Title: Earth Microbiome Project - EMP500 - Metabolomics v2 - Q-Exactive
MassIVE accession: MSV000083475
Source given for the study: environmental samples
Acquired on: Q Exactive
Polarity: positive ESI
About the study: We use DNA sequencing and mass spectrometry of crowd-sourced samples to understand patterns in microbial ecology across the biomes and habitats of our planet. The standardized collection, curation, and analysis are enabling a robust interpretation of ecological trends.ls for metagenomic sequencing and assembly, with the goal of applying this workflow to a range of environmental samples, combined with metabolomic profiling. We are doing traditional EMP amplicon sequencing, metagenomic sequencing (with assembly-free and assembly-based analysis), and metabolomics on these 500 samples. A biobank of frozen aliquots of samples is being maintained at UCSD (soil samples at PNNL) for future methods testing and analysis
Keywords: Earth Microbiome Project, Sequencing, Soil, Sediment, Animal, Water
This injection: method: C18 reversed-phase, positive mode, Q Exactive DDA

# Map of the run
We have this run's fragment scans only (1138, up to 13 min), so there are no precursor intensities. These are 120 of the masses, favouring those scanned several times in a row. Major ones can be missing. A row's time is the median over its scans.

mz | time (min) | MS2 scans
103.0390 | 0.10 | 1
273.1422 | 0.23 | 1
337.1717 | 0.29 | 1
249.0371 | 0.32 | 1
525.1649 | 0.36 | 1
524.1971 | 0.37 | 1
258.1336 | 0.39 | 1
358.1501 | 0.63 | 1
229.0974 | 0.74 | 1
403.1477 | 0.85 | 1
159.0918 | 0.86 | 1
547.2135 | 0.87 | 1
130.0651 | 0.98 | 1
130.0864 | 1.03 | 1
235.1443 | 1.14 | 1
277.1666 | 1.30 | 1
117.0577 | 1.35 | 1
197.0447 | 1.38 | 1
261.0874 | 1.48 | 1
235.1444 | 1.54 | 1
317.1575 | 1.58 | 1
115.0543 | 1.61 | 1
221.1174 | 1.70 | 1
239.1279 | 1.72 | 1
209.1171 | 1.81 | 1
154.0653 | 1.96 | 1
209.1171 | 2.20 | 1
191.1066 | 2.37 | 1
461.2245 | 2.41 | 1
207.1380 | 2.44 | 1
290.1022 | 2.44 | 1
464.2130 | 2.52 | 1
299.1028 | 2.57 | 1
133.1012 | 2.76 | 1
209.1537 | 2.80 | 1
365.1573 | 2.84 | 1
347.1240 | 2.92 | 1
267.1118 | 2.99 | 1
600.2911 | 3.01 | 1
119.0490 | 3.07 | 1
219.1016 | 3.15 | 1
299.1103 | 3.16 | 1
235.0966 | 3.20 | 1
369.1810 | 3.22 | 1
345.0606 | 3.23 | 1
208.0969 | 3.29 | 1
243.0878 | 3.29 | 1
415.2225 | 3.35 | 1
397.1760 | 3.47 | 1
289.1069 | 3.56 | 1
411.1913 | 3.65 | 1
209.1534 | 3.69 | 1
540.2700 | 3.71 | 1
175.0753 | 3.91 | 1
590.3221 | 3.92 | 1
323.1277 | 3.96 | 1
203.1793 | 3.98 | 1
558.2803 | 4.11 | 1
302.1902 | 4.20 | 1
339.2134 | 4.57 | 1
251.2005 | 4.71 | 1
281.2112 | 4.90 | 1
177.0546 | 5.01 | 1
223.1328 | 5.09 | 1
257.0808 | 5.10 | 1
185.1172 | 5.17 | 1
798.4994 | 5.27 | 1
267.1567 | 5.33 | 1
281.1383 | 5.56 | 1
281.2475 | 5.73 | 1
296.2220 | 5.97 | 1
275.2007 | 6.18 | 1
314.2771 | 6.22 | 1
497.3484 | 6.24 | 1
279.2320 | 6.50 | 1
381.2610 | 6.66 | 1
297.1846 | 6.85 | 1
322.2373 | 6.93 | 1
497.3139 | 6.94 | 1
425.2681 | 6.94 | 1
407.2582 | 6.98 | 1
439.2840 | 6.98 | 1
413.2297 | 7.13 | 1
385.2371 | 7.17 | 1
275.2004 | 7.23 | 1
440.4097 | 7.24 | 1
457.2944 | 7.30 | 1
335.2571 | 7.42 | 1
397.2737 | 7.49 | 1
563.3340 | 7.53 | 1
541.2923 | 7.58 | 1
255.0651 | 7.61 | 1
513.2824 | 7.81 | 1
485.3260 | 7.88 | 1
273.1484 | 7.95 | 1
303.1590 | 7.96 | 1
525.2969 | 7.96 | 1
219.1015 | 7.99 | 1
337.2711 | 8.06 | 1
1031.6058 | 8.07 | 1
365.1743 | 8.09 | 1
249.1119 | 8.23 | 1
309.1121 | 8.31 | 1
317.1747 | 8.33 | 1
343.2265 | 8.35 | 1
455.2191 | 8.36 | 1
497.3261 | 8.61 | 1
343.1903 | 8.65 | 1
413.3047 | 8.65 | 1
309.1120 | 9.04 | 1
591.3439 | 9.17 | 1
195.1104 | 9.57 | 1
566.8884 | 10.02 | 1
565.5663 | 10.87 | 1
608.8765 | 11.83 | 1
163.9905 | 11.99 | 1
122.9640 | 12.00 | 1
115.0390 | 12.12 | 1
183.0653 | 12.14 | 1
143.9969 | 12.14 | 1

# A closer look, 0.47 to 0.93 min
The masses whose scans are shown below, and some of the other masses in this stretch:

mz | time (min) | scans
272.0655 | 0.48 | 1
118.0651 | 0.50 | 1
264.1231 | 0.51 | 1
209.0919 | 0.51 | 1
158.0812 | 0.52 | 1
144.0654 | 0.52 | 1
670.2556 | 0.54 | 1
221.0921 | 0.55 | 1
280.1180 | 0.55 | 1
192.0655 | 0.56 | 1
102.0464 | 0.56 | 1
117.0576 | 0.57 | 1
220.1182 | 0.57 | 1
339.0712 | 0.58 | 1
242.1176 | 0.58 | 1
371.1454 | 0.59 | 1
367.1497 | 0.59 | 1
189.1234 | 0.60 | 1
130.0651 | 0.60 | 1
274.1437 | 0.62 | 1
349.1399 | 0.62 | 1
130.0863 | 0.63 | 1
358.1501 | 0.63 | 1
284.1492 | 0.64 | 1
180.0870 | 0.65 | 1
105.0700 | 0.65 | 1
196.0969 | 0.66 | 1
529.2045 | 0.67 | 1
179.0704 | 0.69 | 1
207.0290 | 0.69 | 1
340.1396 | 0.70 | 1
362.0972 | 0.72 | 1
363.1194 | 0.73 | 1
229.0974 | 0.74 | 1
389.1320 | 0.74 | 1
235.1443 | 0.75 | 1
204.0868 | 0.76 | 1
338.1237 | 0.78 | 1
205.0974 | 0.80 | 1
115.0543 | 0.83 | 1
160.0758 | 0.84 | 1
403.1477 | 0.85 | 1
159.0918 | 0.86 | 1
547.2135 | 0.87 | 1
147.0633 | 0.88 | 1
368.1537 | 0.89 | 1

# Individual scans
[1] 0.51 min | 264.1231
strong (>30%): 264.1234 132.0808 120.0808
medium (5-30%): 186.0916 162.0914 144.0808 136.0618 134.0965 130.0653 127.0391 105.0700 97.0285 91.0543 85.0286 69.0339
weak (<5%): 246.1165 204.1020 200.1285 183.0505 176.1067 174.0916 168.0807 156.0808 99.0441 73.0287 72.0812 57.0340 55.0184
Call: Composition C14H18NO4+; not identified further.
Peak formulas, by exact mass: 55.0184 = C3H3O+; 57.0340 = C3H5O+; 69.0339 = C4H5O+; 72.0812 = C4H10N+; 73.0287 = C3H5O2+; 85.0286 = C4H5O2+; 91.0543 = C7H7+; 97.0285 = C5H5O2+; 99.0441 = C5H7O2+; 105.0700 = C8H9+; 120.0808 = C8H10N+; 127.0391 = C6H7O3+; 130.0653 = C9H8N+; 132.0808 = C9H10N+; 134.0965 = C9H12N+; 144.0808 = C10H10N+; 156.0808 = C11H10N+; 162.0914 = C10H12NO+; 168.0807 = C12H10N+; 174.0916 = C11H12NO+ loss of C3H6O3; 176.1067 = C11H14NO+ loss of C3H4O3; 186.0916 = C12H12NO+ loss of C2H6O3; 204.1020 = C12H14NO2+ loss of C2H4O2; 264.1234 = C14H18NO4+ (precursor)

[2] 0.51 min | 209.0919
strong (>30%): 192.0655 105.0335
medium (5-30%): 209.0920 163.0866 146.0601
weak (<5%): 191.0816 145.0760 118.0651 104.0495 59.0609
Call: Likely formula C10H12N2O3 ([M+H]+, ion C10H13N2O3+).
Peak formulas, by exact mass: 105.0335 = C7H5O+; 146.0601 = C9H8NO+ loss of CH5NO2; 163.0866 = C9H11N2O+ loss of CH2O2; 192.0655 = C10H10NO3+ loss of NH3; 209.0920 = C10H13N2O3+ (precursor)
Ranked candidates for C10H12N2O3 [M+H]+: 3-amino-2-benzamidopropanoic acid, NCC(NC(=O)c1ccccc1)C(=O)O (0.22); 3-(Benzoylamino)-Alanine, NC(CNC(=O)c1ccccc1)C(=O)O (0.05); something else (0.73)

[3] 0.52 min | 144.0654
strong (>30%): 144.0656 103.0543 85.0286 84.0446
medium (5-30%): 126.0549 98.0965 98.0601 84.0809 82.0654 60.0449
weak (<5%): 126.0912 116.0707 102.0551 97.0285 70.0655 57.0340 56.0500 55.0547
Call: Composition C6H10NO3+; not identified further.
Peak formulas, by exact mass: 60.0449 = C2H6NO+ loss of C4H4O2; 82.0654 = C5H8N+ loss of CH2O3; 84.0446 = C4H6NO+ loss of C2H4O2; 85.0286 = C4H5O2+ loss of C2H5NO; 98.0601 = C5H8NO+ loss of CH2O2; 116.0707 = C5H10NO2+ loss of CO; 126.0549 = C6H8NO2+ loss of H2O; 144.0656 = C6H10NO3+ (precursor)

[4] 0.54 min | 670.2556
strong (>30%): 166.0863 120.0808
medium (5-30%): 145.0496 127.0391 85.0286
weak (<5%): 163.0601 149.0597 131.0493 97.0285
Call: Formula only (level 4): ion C27H44NO18+; adduct uncertain.
Peak formulas, by exact mass: 85.0286 = C4H5O2+; 127.0391 = C6H7O3+; 145.0496 = C6H9O4+; 166.0863 = C9H12NO2+

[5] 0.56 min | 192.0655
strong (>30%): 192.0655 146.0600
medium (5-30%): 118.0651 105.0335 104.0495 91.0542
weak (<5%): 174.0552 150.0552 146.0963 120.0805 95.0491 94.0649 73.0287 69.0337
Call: Elutes with scan 2, and the two masses fit one molecule, C10H12N2O3, as [M+H]+ there and [M+H-NH3]+ here. The ion is then C10H10NO3+.
Peak formulas, by exact mass: 91.0542 = C7H7+; 104.0495 = C7H6N+ loss of C3H4O3; 105.0335 = C7H5O+ loss of C3H5NO2; 118.0651 = C8H8N+ loss of C2H2O3; 146.0600 = C9H8NO+ loss of CH2O2; 174.0552 = C10H8NO2+ loss of H2O; 192.0655 = C10H10NO3+ (precursor)

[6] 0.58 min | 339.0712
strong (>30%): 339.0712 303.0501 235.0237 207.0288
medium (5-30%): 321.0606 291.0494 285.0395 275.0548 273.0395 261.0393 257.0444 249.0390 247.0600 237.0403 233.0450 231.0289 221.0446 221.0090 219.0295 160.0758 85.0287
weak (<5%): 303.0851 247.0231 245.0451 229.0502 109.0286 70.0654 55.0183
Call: Composition C15H15O9+; not identified further.
Peak formulas, by exact mass: 85.0287 = C4H5O2+; 109.0286 = C6H5O2+; 207.0288 = C10H7O5+; 219.0295 = C11H7O5+; 221.0446 = C11H9O5+; 229.0502 = C13H9O4+; 231.0289 = C12H7O5+; 233.0450 = C12H9O5+; 235.0237 = C11H7O6+; 237.0403 = C11H9O6+; 245.0451 = C13H9O5+ loss of C2H6O4; 247.0231 = C12H7O6+ loss of C3H8O3; 247.0600 = C13H11O5+ loss of C2H4O4; 249.0390 = C12H9O6+ loss of C3H6O3; 257.0444 = C14H9O5+; 261.0393 = C13H9O6+ loss of C2H6O3; 273.0395 = C14H9O6+; 275.0548 = C14H11O6+ loss of CH2O2 + H2O; 285.0395 = C15H9O6+ loss of 3 H2O; 291.0494 = C14H11O7+ loss of CH4O2; 303.0501 = C15H11O7+ loss of 2 H2O; 321.0606 = C15H13O8+ loss of H2O; 339.0712 = C15H15O9+ (precursor)

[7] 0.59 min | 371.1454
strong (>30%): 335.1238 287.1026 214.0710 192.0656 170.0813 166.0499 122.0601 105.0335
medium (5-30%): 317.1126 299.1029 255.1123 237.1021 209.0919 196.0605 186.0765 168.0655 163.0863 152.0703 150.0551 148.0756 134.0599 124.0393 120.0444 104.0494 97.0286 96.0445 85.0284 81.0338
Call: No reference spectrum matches. Ranked ion formulas (unconfirmed): C16H23N2O8+ 0.35. Mass differences fit 2 H2O to 335.1238, 3 H2O to 317.1126, C8H13NO5 to 168.0655. Low-mass fragments fit 170.0813 C8H12NO3+, 168.0655 C8H10NO3+, 152.0703 C8H10NO2+, 124.0393 C6H6NO2+, 122.0601 C7H8NO+, 104.0494 C7H6N+, 97.0286 C5H5O2+, 96.0445 C5H6NO+, 85.0284 C4H5O2+, 81.0338 C5H5O+.

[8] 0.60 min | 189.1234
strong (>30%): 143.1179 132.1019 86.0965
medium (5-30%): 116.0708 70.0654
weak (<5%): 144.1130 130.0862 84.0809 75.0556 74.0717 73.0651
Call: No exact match. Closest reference: Gly-Val, CC(C)C(NC(=O)CN)C(=O)O ([M+H]+ 175.1077), shifted by +14.0157 (+CH2). 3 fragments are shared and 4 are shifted. So [M+H]+ of C8H16N2O3. Suggests one more CH2 (methylated form or homolog). Treat the relationship as a lead only.
Peak formulas, by exact mass: 70.0654 = C4H8N+; 84.0809 = C5H10N+; 86.0965 = C5H12N+; 116.0708 = C5H10NO2+ loss of C3H7NO; 130.0862 = C6H12NO2+ loss of C2H5NO; 132.1019 = C6H14NO2+ loss of C2H3NO; 143.1179 = C7H15N2O+ loss of CH2O2

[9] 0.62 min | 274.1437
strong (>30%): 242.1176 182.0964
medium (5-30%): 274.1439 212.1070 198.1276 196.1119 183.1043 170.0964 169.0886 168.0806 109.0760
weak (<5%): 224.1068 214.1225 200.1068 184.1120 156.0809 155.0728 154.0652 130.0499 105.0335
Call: Likely beta-ERYTHROIDINE, COC1C=CC2=CCN3CCC4=C(CC(=O)OC4)C23C1 (C16H19NO3, [M+H]+).
Peak formulas, by exact mass: 154.0652 = C11H8N+; 168.0806 = C12H10N+; 169.0886 = C12H11N+•; 170.0964 = C12H12N+; 182.0964 = C13H12N+ loss of C3H8O3; 183.1043 = C13H13N+•; 184.1120 = C13H14N+ loss of C3H6O3; 196.1119 = C14H14N+ loss of C2H6O3; 198.1276 = C14H16N+ loss of C2H4O3; 200.1068 = C13H14NO+ loss of C3H6O2; 212.1070 = C14H14NO+ loss of C2H6O2; 242.1176 = C15H16NO2+ loss of CH4O; 274.1439 = C16H20NO3+ (precursor)
Ranked candidates for C16H19NO3 [M+H]+: beta-ERYTHROIDINE, COC1C=CC2=CCN3CCC4=C(CC(=O)OC4)C23C1 (0.70); something else (0.30)

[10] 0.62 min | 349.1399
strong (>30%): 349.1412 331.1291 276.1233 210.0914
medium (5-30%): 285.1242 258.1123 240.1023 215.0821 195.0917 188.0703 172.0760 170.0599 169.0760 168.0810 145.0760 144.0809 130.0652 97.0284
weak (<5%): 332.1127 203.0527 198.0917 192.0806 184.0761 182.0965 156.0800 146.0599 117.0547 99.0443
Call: Composition C17H21N2O6+; not identified further.
Peak formulas, by exact mass: 97.0284 = C5H5O2+; 130.0652 = C9H8N+; 144.0809 = C10H10N+; 145.0760 = C9H9N2+; 168.0810 = C12H10N+; 169.0760 = C11H9N2+; 170.0599 = C11H8NO+; 172.0760 = C11H10NO+; 188.0703 = C11H10NO2+; 195.0917 = C13H11N2+; 210.0914 = C14H12NO+; 215.0821 = C12H11N2O2+; 240.1023 = C15H14NO2+; 258.1123 = C15H16NO3+ loss of C2H5NO3; 276.1233 = C15H18NO4+ loss of C2H3NO2; 285.1242 = C16H17N2O3+ loss of CH2O2 + H2O; 331.1291 = C17H19N2O5+ loss of H2O; 349.1412 = C17H21N2O6+ (precursor)

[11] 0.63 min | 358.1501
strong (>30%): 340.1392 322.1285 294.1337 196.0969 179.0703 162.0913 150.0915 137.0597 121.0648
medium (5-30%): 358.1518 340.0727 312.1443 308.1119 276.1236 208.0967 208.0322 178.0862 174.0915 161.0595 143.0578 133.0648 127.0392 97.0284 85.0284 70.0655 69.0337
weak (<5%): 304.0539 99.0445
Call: Likely formula C16H23NO8 ([M+H]+, ion C16H24NO8+).
Peak formulas, by exact mass: 69.0337 = C4H5O+; 70.0655 = C4H8N+; 85.0284 = C4H5O2+; 97.0284 = C5H5O2+; 99.0445 = C5H7O2+; 121.0648 = C8H9O+; 127.0392 = C6H7O3+; 133.0648 = C9H9O+; 137.0597 = C8H9O2+; 150.0915 = C9H12NO+; 161.0595 = C10H9O2+; 162.0913 = C10H12NO+; 174.0915 = C11H12NO+; 178.0862 = C10H12NO2+; 179.0703 = C10H11O3+; 196.0969 = C10H14NO3+; 208.0967 = C11H14NO3+; 276.1236 = C15H18NO4+; 294.1337 = C15H20NO5+ loss of CH2O2 + H2O; 308.1119 = C15H18NO6+; 312.1443 = C15H22NO6+ loss of CH2O2; 322.1285 = C16H20NO6+ loss of 2 H2O; 340.1392 = C16H22NO7+ loss of H2O; 358.1518 = C16H24NO8+ (precursor)
Ranked candidates for C16H23NO8 [M+H]+: COc1ccc(CC(NCC2(O)OC(CO)C(O)C2O)C(=O)O)cc1 (in silico) (0.11); COc1ccc(CC(NCC2(O)OCC(O)C(O)C2O)C(=O)O)cc1 (in silico) (0.07); something else (0.82)

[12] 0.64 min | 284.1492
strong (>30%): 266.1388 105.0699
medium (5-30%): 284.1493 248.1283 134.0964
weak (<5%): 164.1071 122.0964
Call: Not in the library, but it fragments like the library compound (OCC(O)C(O)C(O)CNCCc1ccccc1) offset by +27.9949 = +CO. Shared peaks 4, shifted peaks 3. That gives C14H21NO5 ([M+H]+).
Peak formulas, by exact mass: 105.0699 = C8H9+; 122.0964 = C8H12N+; 134.0964 = C9H12N+; 164.1071 = C10H14NO+; 248.1283 = C14H18NO3+ loss of 2 H2O; 266.1388 = C14H20NO4+ loss of H2O; 284.1493 = C14H22NO5+ (precursor)

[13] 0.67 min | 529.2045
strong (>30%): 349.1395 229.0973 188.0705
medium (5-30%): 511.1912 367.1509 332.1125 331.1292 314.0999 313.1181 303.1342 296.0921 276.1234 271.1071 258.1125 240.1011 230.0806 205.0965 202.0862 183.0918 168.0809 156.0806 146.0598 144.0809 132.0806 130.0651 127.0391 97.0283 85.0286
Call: Likely formula C23H32N2O12 ([M+H]+, ion C23H33N2O12+).
Peak formulas, by exact mass: 85.0286 = C4H5O2+; 97.0283 = C5H5O2+; 127.0391 = C6H7O3+; 130.0651 = C9H8N+; 132.0806 = C9H10N+; 144.0809 = C10H10N+; 146.0598 = C9H8NO+; 156.0806 = C11H10N+; 168.0809 = C12H10N+; 183.0918 = C12H11N2+; 188.0705 = C11H10NO2+; 202.0862 = C12H12NO2+; 205.0965 = C11H13N2O2+; 229.0973 = C13H13N2O2+; 230.0806 = C13H12NO3+; 240.1011 = C15H14NO2+; 258.1125 = C15H16NO3+; 271.1071 = C15H15N2O3+; 276.1234 = C15H18NO4+; 303.1342 = C16H19N2O4+; 331.1292 = C17H19N2O5+; 332.1125 = C17H18NO6+; 349.1395 = C17H21N2O6+; 367.1509 = C17H23N2O7+; 511.1912 = C23H31N2O11+ loss of H2O

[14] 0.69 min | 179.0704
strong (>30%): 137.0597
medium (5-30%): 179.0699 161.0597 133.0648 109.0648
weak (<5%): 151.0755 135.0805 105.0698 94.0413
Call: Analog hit: Tropic acid | O=C(O)C(CO)c1ccccc1 | [M+H-H2O]+ | delta +30.0106 | +CH2O. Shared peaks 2, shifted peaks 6. That gives C10H11O3+. The link is tentative.
Peak formulas, by exact mass: 105.0698 = C8H9+ loss of C2H2O3; 109.0648 = C7H9O+ loss of C3H2O2; 133.0648 = C9H9O+ loss of CH2O2; 135.0805 = C9H11O+ loss of CO2; 137.0597 = C8H9O2+ loss of C2H2O; 151.0755 = C9H11O2+ loss of CO; 161.0597 = C10H9O2+ loss of H2O; 179.0699 = C10H11O3+ (precursor)

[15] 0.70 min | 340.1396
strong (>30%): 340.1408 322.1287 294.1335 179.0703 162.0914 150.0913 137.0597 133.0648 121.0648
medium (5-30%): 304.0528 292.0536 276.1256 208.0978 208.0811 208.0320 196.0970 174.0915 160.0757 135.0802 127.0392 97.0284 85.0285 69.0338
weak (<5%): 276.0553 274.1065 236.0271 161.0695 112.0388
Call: Comes out with scan 11, and the two masses fit one molecule, C16H23NO8, as [M+H]+ there and [M+H-H2O]+ here. So this ion is probably C16H22NO7+.
Peak formulas, by exact mass: 69.0338 = C4H5O+; 85.0285 = C4H5O2+; 97.0284 = C5H5O2+; 112.0388 = C5H6NO2+; 121.0648 = C8H9O+; 127.0392 = C6H7O3+; 133.0648 = C9H9O+; 135.0802 = C9H11O+; 137.0597 = C8H9O2+; 150.0913 = C9H12NO+; 160.0757 = C10H10NO+; 162.0914 = C10H12NO+; 174.0915 = C11H12NO+; 179.0703 = C10H11O3+; 196.0970 = C10H14NO3+; 208.0811 = C7H14NO6+; 274.1065 = C15H16NO4+; 294.1335 = C15H20NO5+ loss of CH2O2; 322.1287 = C16H20NO6+ loss of H2O; 340.1408 = C16H22NO7+ (precursor)

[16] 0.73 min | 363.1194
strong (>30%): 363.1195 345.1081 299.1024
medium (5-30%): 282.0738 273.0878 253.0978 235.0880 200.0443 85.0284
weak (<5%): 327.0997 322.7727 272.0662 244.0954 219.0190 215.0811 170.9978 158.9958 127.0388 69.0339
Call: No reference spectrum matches. No formula scored well. Mass differences fit H2O to 345.1081, CH2O2 + H2O to 299.1024. Low-mass fragments fit 127.0388 C6H7O3+, 85.0284 C4H5O2+, 69.0339 C4H5O+.

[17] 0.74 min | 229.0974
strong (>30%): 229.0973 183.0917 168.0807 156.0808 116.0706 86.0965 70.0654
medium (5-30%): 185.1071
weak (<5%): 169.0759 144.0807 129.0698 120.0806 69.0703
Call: Composition C13H13N2O2+; not identified further.
Peak formulas, by exact mass: 70.0654 = C4H8N+; 144.0807 = C10H10N+ loss of C3H3NO2; 156.0808 = C11H10N+ loss of C2H3NO2; 168.0807 = C12H10N+ loss of CH3NO2; 183.0917 = C12H11N2+ loss of CH2O2; 185.1071 = C12H13N2+ loss of CO2; 229.0973 = C13H13N2O2+ (precursor)

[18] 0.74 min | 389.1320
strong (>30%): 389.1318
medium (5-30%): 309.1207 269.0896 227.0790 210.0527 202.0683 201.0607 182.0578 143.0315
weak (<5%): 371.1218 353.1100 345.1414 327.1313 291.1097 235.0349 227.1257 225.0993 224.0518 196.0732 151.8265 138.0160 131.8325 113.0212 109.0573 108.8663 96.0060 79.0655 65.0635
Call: Likely formula C17H22N2O7 ([M+Na]+, ion C17H22N2NaO7+).
Peak formulas, by exact mass: 96.0060 = C2H3NNaO2+; 113.0212 = C3H6NaO3+; 138.0160 = C4H5NNaO3+; 143.0315 = C4H8NaO4+; 182.0578 = C10H9NNaO+; 196.0732 = C11H11NNaO+; 202.0683 = C6H13NNaO5+; 210.0527 = C11H9NNaO2+; 225.0993 = C12H14N2NaO+; 227.0790 = C11H12N2NaO2+; 235.0349 = C10H7N2O5+; 269.0896 = C13H14N2NaO3+; 309.1207 = C16H18N2NaO3+ loss of CH4O4; 327.1313 = C16H20N2NaO4+ loss of CH2O3; 345.1414 = C16H22N2NaO5+ loss of CO2; 371.1218 = C17H20N2NaO6+ loss of H2O; 389.1318 = C17H22N2NaO7+ (precursor)
Ranked candidates for C17H22N2O7 [M+Na]+: O=CC(NC(Cc1c[nH]c2ccccc12)C(=O)O)C(O)C(O)C(O)CO (in silico) (0.20); O=C(O)C(Cc1c[nH]c2ccccc12)NCC(=O)C(O)C(O)C(O)CO (0.07); something else (0.73)

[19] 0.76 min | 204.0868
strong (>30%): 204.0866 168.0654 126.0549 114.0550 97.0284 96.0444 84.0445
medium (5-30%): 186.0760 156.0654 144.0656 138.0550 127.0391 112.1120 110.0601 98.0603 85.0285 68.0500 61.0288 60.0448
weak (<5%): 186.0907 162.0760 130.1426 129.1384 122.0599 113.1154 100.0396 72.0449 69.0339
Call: Composition C8H14NO5+; not identified further.
Peak formulas, by exact mass: 60.0448 = C2H6NO+; 61.0288 = C2H5O2+; 68.0500 = C4H6N+; 69.0339 = C4H5O+; 84.0445 = C4H6NO+; 85.0285 = C4H5O2+; 96.0444 = C5H6NO+; 97.0284 = C5H5O2+; 98.0603 = C5H8NO+; 100.0396 = C4H6NO2+; 110.0601 = C6H8NO+ loss of C2H6O4; 114.0550 = C5H8NO2+ loss of C3H6O3; 122.0599 = C7H8NO+; 126.0549 = C6H8NO2+ loss of C2H6O3; 127.0391 = C6H7O3+ loss of C2H7NO2; 138.0550 = C7H8NO2+; 144.0656 = C6H10NO3+ loss of C2H4O2; 156.0654 = C7H10NO3+ loss of CH4O2; 168.0654 = C8H10NO3+ loss of 2 H2O; 186.0760 = C8H12NO4+ loss of H2O; 204.0866 = C8H14NO5+ (precursor)

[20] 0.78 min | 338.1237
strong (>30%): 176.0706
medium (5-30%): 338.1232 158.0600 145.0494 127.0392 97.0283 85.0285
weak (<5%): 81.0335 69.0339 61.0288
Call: Composition C16H20NO7+; not identified further.
Peak formulas, by exact mass: 69.0339 = C4H5O+; 85.0285 = C4H5O2+; 97.0283 = C5H5O2+; 127.0392 = C6H7O3+; 145.0494 = C6H9O4+; 158.0600 = C10H8NO+; 176.0706 = C10H10NO2+; 338.1232 = C16H20NO7+ (precursor)

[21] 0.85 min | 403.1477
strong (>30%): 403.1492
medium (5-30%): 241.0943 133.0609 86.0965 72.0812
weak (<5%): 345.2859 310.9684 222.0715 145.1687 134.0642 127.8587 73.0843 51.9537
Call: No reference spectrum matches. Ranked ion formulas (unconfirmed): C18H24N2NaO7+ 0.16; C13H28N2O10P+ 0.13. Mass differences fit C6H10O5 to 241.0943. Low-mass fragments fit 86.0965 C5H12N+, 72.0812 C4H10N+. Possible markers: 86.0965 (leucine or isoleucine immonium).

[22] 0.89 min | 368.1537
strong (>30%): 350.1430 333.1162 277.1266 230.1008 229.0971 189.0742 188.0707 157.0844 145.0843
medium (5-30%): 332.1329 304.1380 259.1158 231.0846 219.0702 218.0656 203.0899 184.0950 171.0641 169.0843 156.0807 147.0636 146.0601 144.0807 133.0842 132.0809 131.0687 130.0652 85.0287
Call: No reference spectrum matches. No formula scored well. Mass differences fit H2O to 350.1430, H2O + NH3 to 333.1162, 2 H2O to 332.1329, CH2O2 + H2O to 304.1380. Low-mass fragments fit 156.0807 C11H10N+, 144.0807 C10H10N+, 132.0809 C9H10N+, 130.0652 C9H8N+, 85.0287 C4H5O2+. Possible markers: 130.0652 (indole methylene).

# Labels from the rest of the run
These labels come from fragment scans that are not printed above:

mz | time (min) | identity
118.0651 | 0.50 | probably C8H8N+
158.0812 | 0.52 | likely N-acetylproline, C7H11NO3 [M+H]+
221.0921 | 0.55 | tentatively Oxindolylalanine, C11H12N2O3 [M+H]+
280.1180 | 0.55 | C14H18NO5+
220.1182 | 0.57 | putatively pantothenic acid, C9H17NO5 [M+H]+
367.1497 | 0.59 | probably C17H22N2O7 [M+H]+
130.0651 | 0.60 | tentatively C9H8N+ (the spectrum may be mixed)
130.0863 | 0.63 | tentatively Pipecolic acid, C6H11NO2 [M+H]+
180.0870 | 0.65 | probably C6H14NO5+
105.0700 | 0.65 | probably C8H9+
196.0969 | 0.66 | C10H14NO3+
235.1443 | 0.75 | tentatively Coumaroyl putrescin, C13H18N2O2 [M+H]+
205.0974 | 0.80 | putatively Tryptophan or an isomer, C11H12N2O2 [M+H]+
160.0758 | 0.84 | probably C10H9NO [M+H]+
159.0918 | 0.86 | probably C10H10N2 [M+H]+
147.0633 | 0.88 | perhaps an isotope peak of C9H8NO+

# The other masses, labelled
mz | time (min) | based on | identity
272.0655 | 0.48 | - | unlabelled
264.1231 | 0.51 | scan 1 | C14H18NO4+
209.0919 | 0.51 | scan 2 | probably C10H12N2O3 [M+H]+
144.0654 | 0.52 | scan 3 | C6H10NO3+
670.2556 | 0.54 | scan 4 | C27H44NO18+
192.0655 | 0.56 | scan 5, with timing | probably [M+H-NH3]+ of the molecule that gives 209.0919 (C10H12N2O3)
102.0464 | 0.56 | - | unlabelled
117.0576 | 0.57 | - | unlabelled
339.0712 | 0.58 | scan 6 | C15H15O9+
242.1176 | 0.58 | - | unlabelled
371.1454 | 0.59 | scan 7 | unlabelled
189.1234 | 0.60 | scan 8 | probably C8H16N2O3 [M+H]+
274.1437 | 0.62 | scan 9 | likely beta-ERYTHROIDINE, C16H19NO3 [M+H]+
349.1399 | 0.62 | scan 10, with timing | probably [M+H-H2O]+ of the molecule that gives 367.1497 (C17H22N2O7)
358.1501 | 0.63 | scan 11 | probably C16H23NO8 [M+H]+
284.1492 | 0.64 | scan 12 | probably C14H21NO5 [M+H]+
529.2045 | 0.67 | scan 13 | probably C23H32N2O12 [M+H]+
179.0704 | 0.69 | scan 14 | C10H11O3+
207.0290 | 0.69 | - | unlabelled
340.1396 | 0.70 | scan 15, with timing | probably [M+H-H2O]+ of the molecule that gives 358.1501 (C16H23NO8)
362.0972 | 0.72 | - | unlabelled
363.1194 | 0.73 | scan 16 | unlabelled
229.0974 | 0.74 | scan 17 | C13H13N2O2+
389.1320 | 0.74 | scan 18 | probably C17H22N2O7 [M+Na]+
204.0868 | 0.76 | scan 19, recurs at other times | C8H14NO5+ (perhaps background, or a peak's tail)
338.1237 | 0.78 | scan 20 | C16H20NO7+
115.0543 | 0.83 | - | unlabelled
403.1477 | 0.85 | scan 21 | unlabelled
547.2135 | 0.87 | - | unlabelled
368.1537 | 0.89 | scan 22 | unlabelled

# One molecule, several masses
- At 0.51 min, 2 masses probably come from one molecule, C10H12N2O3: 209.0919 [M+H]+ and 192.0655 [M+H-NH3]+.
- At 0.59 min, 2 masses probably come from one molecule, C17H22N2O7: 367.1497 [M+H]+ and 349.1399 [M+H-H2O]+.
- At 0.63 min, 2 masses probably come from one molecule, C16H23NO8: 358.1501 [M+H]+ and 340.1396 [M+H-H2O]+.